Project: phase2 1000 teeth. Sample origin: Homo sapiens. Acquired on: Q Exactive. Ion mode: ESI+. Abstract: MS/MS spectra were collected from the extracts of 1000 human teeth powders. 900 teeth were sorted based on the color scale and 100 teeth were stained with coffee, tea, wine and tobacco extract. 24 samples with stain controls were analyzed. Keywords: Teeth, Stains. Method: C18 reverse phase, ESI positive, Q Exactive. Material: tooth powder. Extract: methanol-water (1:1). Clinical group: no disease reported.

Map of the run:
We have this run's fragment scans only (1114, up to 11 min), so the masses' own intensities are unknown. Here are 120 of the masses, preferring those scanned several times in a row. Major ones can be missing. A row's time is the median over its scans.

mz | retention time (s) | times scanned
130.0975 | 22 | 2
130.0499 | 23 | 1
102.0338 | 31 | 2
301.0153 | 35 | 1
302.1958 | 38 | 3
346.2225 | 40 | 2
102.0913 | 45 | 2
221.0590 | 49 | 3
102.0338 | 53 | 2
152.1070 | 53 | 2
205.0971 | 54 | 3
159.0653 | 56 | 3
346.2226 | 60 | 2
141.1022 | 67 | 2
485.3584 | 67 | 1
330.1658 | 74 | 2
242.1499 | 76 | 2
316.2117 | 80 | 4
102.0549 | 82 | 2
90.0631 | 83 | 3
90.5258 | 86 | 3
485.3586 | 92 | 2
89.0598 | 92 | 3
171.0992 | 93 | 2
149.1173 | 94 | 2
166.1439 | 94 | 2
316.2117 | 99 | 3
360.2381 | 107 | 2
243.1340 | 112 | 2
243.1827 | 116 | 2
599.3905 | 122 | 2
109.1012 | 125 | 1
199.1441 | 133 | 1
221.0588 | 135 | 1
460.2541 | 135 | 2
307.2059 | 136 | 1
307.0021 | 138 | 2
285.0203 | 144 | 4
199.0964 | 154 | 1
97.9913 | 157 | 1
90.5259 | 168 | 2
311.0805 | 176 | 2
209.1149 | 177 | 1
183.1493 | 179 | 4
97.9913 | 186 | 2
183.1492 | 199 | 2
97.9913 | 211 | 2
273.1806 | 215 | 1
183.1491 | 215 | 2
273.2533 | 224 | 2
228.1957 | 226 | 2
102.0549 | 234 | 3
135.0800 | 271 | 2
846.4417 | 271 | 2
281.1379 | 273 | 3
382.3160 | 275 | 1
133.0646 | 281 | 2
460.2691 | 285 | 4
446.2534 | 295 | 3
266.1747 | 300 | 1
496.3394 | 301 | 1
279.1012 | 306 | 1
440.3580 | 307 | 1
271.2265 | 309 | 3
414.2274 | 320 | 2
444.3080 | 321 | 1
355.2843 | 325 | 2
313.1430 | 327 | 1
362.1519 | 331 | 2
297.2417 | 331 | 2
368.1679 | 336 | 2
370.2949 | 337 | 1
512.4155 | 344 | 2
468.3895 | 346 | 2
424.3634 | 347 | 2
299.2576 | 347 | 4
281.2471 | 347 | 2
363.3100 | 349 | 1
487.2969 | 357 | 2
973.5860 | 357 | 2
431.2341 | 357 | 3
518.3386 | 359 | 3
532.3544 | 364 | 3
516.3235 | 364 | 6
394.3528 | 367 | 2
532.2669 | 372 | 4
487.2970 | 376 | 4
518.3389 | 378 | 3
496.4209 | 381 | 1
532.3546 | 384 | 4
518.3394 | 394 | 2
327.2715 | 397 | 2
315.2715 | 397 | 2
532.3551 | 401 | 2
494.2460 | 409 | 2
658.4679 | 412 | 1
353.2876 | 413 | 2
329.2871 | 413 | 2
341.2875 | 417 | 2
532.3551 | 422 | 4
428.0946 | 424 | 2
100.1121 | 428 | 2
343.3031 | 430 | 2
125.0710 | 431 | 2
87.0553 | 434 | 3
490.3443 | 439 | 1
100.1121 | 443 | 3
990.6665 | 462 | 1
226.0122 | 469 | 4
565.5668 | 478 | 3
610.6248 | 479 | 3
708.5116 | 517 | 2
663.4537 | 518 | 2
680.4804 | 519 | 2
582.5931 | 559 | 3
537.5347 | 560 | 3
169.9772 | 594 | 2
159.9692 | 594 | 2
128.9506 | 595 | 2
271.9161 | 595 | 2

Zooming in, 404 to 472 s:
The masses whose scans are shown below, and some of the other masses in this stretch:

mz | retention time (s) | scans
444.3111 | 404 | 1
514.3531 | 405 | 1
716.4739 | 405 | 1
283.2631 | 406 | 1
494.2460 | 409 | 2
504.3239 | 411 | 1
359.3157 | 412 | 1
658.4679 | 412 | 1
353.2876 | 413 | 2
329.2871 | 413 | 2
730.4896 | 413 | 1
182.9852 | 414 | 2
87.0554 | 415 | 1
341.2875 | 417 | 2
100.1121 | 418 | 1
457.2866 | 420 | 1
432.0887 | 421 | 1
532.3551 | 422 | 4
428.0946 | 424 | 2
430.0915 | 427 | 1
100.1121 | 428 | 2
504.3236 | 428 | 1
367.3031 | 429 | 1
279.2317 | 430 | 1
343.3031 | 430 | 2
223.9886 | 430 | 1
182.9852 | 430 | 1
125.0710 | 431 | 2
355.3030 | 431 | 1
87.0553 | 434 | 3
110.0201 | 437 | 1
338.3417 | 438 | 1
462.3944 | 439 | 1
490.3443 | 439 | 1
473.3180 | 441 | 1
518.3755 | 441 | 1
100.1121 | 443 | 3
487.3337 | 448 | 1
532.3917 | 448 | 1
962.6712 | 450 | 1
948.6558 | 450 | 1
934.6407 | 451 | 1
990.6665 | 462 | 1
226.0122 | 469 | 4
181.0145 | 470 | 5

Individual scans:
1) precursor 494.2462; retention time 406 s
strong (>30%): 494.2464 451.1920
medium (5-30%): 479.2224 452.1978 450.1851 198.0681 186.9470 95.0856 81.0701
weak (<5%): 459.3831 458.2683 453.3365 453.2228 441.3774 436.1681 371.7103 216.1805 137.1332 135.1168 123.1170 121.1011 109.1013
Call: Low-mass fragments fit 123.1170 C9H15+, 109.1013 C8H13+, 95.0856 C7H11+, 81.0701 C6H9+. No confident formula. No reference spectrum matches.

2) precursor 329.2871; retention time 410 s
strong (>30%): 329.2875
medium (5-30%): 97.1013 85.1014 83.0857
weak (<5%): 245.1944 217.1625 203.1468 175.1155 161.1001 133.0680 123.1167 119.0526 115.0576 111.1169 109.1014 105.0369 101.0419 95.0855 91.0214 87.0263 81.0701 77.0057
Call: Ion C20H41OS+, likely [M+H]+ of C20H40OS; structure open.
Fragment ions:
- m/z 329.2875 C20H41OS+ (precursor)
- m/z 245.1944 C14H29OS+
- m/z 217.1625 C12H25OS+
- m/z 203.1468 C11H23OS+
- m/z 175.1155 C9H19OS+
- m/z 161.1001 C8H17OS+
- m/z 133.0680 C6H13OS+
- m/z 123.1167 C9H15+
- m/z 119.0526 C5H11OS+
- m/z 115.0576 C6H11S+
- m/z 111.1169 C8H15+
- m/z 109.1014 C8H13+
- m/z 105.0369 C4H9OS+
- m/z 101.0419 C5H9S+
- m/z 97.1013 C7H13+
- m/z 95.0855 C7H11+
- m/z 91.0214 C3H7OS+
- m/z 87.0263 C4H7S+
- m/z 85.1014 C6H13+
- m/z 83.0857 C6H11+
- m/z 81.0701 C6H9+
- m/z 77.0057 C2H5OS+

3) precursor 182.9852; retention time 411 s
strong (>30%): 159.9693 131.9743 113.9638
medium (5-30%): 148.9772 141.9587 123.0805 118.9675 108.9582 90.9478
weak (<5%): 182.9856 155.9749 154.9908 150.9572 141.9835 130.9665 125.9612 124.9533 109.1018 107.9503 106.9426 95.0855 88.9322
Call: Likely inorganic or metal-containing ion.

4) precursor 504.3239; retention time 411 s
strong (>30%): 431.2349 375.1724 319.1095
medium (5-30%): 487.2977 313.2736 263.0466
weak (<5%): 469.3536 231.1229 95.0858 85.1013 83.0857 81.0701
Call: [M+NH4]+ of C29H43O4P; best candidate, uncertain: CC(C)(C)c1cc2c(c(C(C)(C)C)c1)OP(=O)(O)Oc1c(cc(C(C)(C)C)cc1C(C)(C)C)C2.
Possible structures for C29H43O4P [M+NH4]+ (probability):
- CC(C)(C)c1cc2c(c(C(C)(C)C)c1)OP(=O)(O)Oc1c(cc(C(C)(C)C)cc1C(C)(C)C)C2 (63%)
- other (37%)
Fragment ions:
- m/z 487.2977 C29H44O4P+
- m/z 431.2349 C25H36O4P+
- m/z 375.1724 C21H28O4P+
- m/z 319.1095 C17H20O4P+
- m/z 263.0466 C13H12O4P+

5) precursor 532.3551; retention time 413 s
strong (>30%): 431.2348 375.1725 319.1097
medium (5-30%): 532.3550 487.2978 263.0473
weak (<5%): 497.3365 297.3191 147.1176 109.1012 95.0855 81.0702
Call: Ion formula probably C31H48NO6+. What was isolated is the M+2 isotope of that ion.

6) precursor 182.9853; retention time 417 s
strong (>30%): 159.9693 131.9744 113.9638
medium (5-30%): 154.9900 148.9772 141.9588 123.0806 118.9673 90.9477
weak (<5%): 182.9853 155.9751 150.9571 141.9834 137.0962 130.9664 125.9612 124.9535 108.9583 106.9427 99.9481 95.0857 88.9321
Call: Likely inorganic or metal-containing ion.

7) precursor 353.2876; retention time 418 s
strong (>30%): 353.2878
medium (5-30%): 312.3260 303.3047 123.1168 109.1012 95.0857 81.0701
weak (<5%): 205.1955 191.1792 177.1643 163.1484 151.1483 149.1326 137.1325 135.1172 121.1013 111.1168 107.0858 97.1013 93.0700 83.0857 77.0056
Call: Low-mass fragments fit 163.1484 C12H19+, 151.1483 C11H19+, 149.1326 C11H17+, 137.1325 C10H17+, 135.1172 C10H15+, 123.1168 C9H15+, 121.1013 C9H13+, 111.1168 C8H15+, 109.1012 C8H13+, 107.0858 C8H11+, 97.1013 C7H13+, 95.0857 C7H11+, 93.0700 C7H9+, 83.0857 C6H11+, 81.0701 C6H9+. No confident formula. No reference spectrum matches.

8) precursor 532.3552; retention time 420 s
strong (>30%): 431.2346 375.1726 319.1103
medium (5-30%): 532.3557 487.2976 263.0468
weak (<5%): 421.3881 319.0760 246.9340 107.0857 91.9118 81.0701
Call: Ion formula probably C31H48NO6+. What was isolated is the M+2 isotope of that ion.

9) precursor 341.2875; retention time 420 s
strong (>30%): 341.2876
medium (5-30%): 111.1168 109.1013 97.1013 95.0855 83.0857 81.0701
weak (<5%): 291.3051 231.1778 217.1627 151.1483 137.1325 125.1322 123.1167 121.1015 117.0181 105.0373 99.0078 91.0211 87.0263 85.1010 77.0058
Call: Candidate ion formulas, none certain: C21H41OS+ 0.56. If C21H41OS+: assigned product ions: 291.3051 C21H39+, 231.1778 C13H27OS+, 217.1627 C12H25OS+, 151.1483 C11H19+, 137.1325 C10H17+, 125.1322 C9H17+, 123.1167 C9H15+, 121.1015 C9H13+, 111.1168 C8H15+, 109.1013 C8H13+, 105.0373 C4H9OS+, 97.1013 C7H13+, 95.0855 C7H11+, 91.0211 C3H7OS+, 87.0263 C4H7S+, 85.1010 C6H13+, 83.0857 C6H11+, 81.0701 C6H9+, 77.0058 C2H5OS+. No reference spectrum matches.

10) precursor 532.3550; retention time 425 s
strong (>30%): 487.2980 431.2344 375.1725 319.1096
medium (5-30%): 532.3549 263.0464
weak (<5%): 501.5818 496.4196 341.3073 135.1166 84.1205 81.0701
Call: Mass differences fit C2H7N to 487.2980. Candidate ion formulas, none certain: C31H51NO4P+ 0.32. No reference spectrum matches.

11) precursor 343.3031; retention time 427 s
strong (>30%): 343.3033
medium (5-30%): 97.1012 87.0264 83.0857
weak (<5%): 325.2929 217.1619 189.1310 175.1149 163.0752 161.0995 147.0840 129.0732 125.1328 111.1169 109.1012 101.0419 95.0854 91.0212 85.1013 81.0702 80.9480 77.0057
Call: Mass differences fit H2O to 325.2929. Candidate ion formulas, none certain: C21H43OS+ 0.59. Top candidate: [M+H]+ of C21H42OS. If C21H43OS+: assigned ions: 325.2929 C21H41S+, 217.1619 C12H25OS+, 189.1310 C10H21OS+, 175.1149 C9H19OS+, 161.0995 C8H17OS+, 147.0840 C7H15OS+, 129.0732 C7H13S+, 125.1328 C9H17+, 111.1169 C8H15+, 109.1012 C8H13+, 101.0419 C5H9S+, 97.1012 C7H13+, 95.0854 C7H11+, 91.0212 C3H7OS+, 87.0264 C4H7S+, 85.1013 C6H13+, 83.0857 C6H11+, 81.0702 C6H9+, 77.0057 C2H5OS+. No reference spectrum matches.

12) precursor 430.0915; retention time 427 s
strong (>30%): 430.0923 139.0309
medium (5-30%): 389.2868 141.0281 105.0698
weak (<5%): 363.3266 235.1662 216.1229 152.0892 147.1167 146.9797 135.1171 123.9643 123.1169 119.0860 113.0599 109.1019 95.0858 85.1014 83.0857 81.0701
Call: Low-mass fragments fit 147.1167 C11H15+, 123.1169 C9H15+, 119.0860 C9H11+, 105.0698 C8H9+, 95.0858 C7H11+, 85.1014 C6H13+, 81.0701 C6H9+. No confident formula. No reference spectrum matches.

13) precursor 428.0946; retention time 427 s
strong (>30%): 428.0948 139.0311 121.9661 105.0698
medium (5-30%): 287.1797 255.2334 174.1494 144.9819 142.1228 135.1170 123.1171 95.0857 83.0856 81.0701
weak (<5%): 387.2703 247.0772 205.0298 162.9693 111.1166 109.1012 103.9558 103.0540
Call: Low-mass fragments fit 174.1494 C9H20NO2+, 142.1228 C8H16NO+, 135.1170 C10H15+, 123.1171 C9H15+, 111.1166 C8H15+, 109.1012 C8H13+, 105.0698 C8H9+, 103.0540 C8H7+, 95.0857 C7H11+, 83.0856 C6H11+, 81.0701 C6H9+. No confident formula. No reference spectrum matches.

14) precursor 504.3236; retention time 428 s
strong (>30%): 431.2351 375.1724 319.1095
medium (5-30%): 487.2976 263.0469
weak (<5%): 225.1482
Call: [M+NH4]+ of C29H43O4P; best candidate, uncertain: CC(C)(C)c1cc2c(c(C(C)(C)C)c1)OP(=O)(O)Oc1c(cc(C(C)(C)C)cc1C(C)(C)C)C2.
Possible structures for C29H43O4P [M+NH4]+ (probability):
- CC(C)(C)c1cc2c(c(C(C)(C)C)c1)OP(=O)(O)Oc1c(cc(C(C)(C)C)cc1C(C)(C)C)C2 (63%)
- other (37%)
Fragment ions:
- m/z 487.2976 C29H44O4P+
- m/z 431.2351 C25H36O4P+
- m/z 375.1724 C21H28O4P+
- m/z 319.1095 C17H20O4P+
- m/z 263.0469 C13H12O4P+

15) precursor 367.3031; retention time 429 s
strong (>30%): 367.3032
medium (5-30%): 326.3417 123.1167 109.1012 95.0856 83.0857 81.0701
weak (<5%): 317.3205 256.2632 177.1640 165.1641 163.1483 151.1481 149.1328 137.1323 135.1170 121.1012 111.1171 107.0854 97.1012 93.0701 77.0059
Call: Low-mass fragments fit 165.1641 C12H21+, 163.1483 C12H19+, 151.1481 C11H19+, 149.1328 C11H17+, 137.1323 C10H17+, 135.1170 C10H15+, 123.1167 C9H15+, 121.1012 C9H13+, 111.1171 C8H15+, 109.1012 C8H13+, 107.0854 C8H11+, 97.1012 C7H13+, 95.0856 C7H11+, 93.0701 C7H9+, 83.0857 C6H11+, 81.0701 C6H9+. No confident formula. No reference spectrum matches.

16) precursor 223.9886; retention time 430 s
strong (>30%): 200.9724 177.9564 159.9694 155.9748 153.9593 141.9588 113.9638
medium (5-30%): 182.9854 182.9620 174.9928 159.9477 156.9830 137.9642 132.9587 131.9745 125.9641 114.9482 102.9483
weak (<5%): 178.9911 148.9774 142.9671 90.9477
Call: Likely inorganic or metal-containing ion.

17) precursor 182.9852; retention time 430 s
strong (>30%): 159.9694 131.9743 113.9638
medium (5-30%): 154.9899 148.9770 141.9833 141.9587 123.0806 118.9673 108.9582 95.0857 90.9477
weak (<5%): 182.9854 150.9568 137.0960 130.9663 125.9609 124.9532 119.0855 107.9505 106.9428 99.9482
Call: Likely inorganic or metal-containing ion.

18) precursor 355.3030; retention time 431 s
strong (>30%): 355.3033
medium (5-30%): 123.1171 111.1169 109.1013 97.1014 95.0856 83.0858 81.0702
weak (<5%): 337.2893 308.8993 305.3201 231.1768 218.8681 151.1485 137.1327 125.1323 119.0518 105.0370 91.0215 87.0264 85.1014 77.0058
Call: Candidate ion formulas, none certain: C22H43OS+ 0.56. If C22H43OS+: fragments: 305.3201 C22H41+, 231.1768 C13H27OS+, 151.1485 C11H19+, 137.1327 C10H17+, 125.1323 C9H17+, 123.1171 C9H15+, 119.0518 C5H11OS+, 111.1169 C8H15+, 109.1013 C8H13+, 105.0370 C4H9OS+, 97.1014 C7H13+, 95.0856 C7H11+, 91.0215 C3H7OS+, 87.0264 C4H7S+, 85.1014 C6H13+, 83.0858 C6H11+, 81.0702 C6H9+, 77.0058 C2H5OS+. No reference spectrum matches.

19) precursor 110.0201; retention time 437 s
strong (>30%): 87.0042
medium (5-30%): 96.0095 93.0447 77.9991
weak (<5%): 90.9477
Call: Likely inorganic or metal-containing ion. This scan alone may not settle the call.

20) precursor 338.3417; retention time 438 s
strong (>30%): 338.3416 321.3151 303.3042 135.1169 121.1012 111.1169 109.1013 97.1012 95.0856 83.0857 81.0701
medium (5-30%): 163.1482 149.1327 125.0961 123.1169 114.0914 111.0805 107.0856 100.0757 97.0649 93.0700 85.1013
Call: Ion C22H44NO+, likely [M+H]+ of C22H43NO; structure open.
Fragment ions:
- m/z 338.3416 C22H44NO+ (precursor)
- m/z 321.3151 C22H41O+
- m/z 303.3042 C22H39+
- m/z 163.1482 C12H19+
- m/z 149.1327 C11H17+
- m/z 135.1169 C10H15+
- m/z 125.0961 C8H13O+
- m/z 123.1169 C9H15+
- m/z 121.1012 C9H13+
- m/z 114.0914 C6H12NO+
- m/z 111.1169 C8H15+
- m/z 111.0805 C7H11O+
- m/z 109.1013 C8H13+
- m/z 107.0856 C8H11+
- m/z 100.0757 C5H10NO+
- m/z 97.1012 C7H13+
- m/z 97.0649 C6H9O+
- m/z 95.0856 C7H11+
- m/z 93.0700 C7H9+
- m/z 85.1013 C6H13+
- m/z 83.0857 C6H11+
- m/z 81.0701 C6H9+

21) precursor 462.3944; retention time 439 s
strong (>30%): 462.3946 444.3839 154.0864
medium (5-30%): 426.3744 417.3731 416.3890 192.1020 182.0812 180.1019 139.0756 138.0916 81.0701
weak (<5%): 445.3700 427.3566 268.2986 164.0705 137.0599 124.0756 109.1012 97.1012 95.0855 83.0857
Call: The ion is C29H52NO3+.
Fragment ions:
- m/z 462.3946 C29H52NO3+ (precursor)
- m/z 445.3700 C29H49O3+
- m/z 444.3839 C29H50NO2+
- m/z 426.3744 C29H48NO+
- m/z 417.3731 C28H49O2+
- m/z 416.3890 C28H50NO+
- m/z 192.1020 C11H14NO2+
- m/z 182.0812 C9H12NO3+
- m/z 180.1019 C10H14NO2+
- m/z 164.0705 C9H10NO2+
- m/z 154.0864 C8H12NO2+
- m/z 139.0756 C8H11O2+
- m/z 138.0916 C8H12NO+
- m/z 137.0599 C8H9O2+
- m/z 83.0857 C6H11+
- m/z 81.0701 C6H9+

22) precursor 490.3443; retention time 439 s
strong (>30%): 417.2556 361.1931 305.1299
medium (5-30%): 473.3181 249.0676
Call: Ion formula probably C29H49NO3P+. Class: Benzene and substituted derivatives.
Fragment ions:
- m/z 473.3181 C29H46O3P+
- m/z 417.2556 C25H38O3P+
- m/z 361.1931 C21H30O3P+
- m/z 305.1299 C17H22O3P+
- m/z 249.0676 C13H14O3P+

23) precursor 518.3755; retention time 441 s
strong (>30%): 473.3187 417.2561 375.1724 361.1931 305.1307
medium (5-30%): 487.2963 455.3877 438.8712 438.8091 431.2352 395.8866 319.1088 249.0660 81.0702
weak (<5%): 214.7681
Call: Mass differences fit C2H7N to 473.3187. Low-mass fragments fit 81.0702 C6H9+. No confident formula. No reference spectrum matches.

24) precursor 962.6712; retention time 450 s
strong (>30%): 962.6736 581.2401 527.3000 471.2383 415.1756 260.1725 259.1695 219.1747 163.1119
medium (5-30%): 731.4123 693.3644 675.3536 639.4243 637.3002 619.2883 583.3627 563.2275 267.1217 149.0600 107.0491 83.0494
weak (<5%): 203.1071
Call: Low-mass fragments fit 163.1119 C11H15O+, 107.0491 C7H7O+, 83.0494 C5H7O+. No confident formula. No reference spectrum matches.

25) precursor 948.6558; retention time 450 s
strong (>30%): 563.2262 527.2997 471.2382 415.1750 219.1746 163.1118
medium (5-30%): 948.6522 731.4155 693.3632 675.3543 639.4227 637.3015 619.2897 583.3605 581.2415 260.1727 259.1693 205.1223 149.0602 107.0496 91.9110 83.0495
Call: Low-mass fragments fit 163.1118 C11H15O+, 107.0496 C7H7O+, 83.0495 C5H7O+. No confident formula. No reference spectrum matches.

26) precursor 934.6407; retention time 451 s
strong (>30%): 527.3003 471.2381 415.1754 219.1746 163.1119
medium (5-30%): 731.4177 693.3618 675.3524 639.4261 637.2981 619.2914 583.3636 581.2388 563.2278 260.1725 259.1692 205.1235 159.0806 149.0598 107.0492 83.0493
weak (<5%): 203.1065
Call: Likely CC(C)(C)c1cc(CCC(=O)OCC(CO)(COC(=O)CCc2cc(C(C)(C)C)c(O)c(C(C)(C)C)c2)COC(=O)CCc2cc(C(C)(C)C)c(O)c(C(C)(C)C)c2)cc(C(C)(C)C)c1O (C56H84O10, [M+NH4]+).
Possible structures for C56H84O10 [M+NH4]+ (probability):
- CC(C)(C)c1cc(CCC(=O)OCC(CO)(COC(=O)CCc2cc(C(C)(C)C)c(O)c(C(C)(C)C)c2)COC(=O)CCc2cc(C(C)(C)C)c(O)c(C(C)(C)C)c2)cc(C(C)(C)C)c1O (74%)
- other (26%)
Fragment ions:
- m/z 693.3618 C40H53O10+
- m/z 639.4261 C39H59O7+
- m/z 637.2981 C36H45O10+
- m/z 583.3636 C35H51O7+
- m/z 581.2388 C32H37O10+
- m/z 527.3003 C31H43O7+
- m/z 471.2381 C27H35O7+
- m/z 415.1754 C23H27O7+
- m/z 259.1692 C17H23O2+
- m/z 219.1746 C15H23O+ (*Cc1cc(C(C)(C)C)c(O)c(C(C)(C)C)c1)
- m/z 203.1065 C13H15O2+
- m/z 163.1119 C11H15O+
- m/z 159.0806 C11H11O+
- m/z 149.0598 C9H9O2+
- m/z 107.0492 C7H7O+ hydroxybenzyl
- m/z 83.0493 C5H7O+

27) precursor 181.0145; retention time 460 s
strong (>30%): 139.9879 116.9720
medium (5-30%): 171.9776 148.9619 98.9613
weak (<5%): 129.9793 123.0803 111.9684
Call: Likely inorganic or metal-containing ion.

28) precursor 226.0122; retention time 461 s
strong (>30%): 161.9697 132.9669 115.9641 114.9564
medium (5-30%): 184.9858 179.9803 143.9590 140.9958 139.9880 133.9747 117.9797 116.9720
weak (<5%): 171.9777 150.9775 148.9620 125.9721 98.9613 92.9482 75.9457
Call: Likely inorganic or metal-containing ion.

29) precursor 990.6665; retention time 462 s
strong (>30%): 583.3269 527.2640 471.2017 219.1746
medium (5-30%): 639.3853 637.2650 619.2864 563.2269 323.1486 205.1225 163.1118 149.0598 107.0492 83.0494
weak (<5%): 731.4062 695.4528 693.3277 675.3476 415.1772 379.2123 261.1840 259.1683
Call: Low-mass fragments fit 163.1118 C11H15O+, 107.0492 C7H7O+, 83.0494 C5H7O+. No confident formula. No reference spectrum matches.

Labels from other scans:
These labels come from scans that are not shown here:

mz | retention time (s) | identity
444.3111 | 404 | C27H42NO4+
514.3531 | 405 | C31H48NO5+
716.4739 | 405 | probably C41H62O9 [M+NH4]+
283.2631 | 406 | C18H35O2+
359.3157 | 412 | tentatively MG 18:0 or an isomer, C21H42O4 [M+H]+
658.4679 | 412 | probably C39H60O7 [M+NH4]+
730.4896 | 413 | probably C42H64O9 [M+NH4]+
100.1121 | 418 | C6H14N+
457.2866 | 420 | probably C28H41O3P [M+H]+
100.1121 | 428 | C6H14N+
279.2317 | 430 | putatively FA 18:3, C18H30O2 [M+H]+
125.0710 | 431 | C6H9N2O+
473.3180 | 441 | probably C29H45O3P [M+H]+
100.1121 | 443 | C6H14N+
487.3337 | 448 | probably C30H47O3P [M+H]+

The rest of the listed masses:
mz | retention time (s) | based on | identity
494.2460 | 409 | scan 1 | not assigned
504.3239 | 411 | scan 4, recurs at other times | tentatively CC(C)(C)c1cc2c(c(C(C)(C)C)c1)OP(=O)(O)Oc1c(cc(C(C)(C)C)cc1C(C)(C)C)C2, C29H43O4P [M+NH4]+, usually a lab contaminant (perhaps background, or a peak's tail)
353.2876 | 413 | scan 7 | not assigned
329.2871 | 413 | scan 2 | probably C20H40OS [M+H]+
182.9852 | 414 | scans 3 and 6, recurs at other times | probably an inorganic or metal-containing ion (perhaps background, or a peak's tail)
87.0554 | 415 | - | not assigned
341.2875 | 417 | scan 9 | not assigned
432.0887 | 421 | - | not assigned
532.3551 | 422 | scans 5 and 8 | perhaps an isotope peak of C31H48NO6+
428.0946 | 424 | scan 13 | not assigned
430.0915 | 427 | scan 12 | not assigned
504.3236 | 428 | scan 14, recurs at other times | tentatively CC(C)(C)c1cc2c(c(C(C)(C)C)c1)OP(=O)(O)Oc1c(cc(C(C)(C)C)cc1C(C)(C)C)C2, C29H43O4P [M+NH4]+, usually a lab contaminant (perhaps background, or a peak's tail)
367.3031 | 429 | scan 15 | not assigned
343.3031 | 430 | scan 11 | not assigned
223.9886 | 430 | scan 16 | probably an inorganic or metal-containing ion
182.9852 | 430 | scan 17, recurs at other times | probably an inorganic or metal-containing ion (perhaps background, or a peak's tail)
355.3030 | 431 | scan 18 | not assigned
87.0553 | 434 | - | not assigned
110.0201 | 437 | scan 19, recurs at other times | probably an inorganic or metal-containing ion (perhaps background, or a peak's tail)
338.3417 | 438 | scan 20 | probably C22H43NO [M+H]+
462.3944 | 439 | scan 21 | C29H52NO3+
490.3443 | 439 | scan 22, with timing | probably [M+NH4]+ of the molecule that gives 473.3180 (C29H45O3P)
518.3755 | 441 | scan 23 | not assigned
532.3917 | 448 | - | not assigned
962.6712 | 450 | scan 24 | not assigned
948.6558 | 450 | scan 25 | not assigned
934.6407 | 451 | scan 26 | likely CC(C)(C)c1cc(CCC(=O)OCC(CO)(COC(=O)CCc2cc(C(C)(C)C)c(O)c(C(C)(C)C)c2)COC(=O)CCc2cc(C(C)(C)C)c(O)c(C(C)(C)C)c2)cc(C(C)(C)C)c1O, C56H84O10 [M+NH4]+, usually a lab contaminant
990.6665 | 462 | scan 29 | not assigned
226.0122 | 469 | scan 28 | probably an inorganic or metal-containing ion
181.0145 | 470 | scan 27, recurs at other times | probably an inorganic or metal-containing ion (perhaps background, or a peak's tail)

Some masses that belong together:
- At 441 s, 2 masses probably come from one molecule, C29H45O3P: 473.3180 [M+H]+ and 490.3443 [M+NH4]+.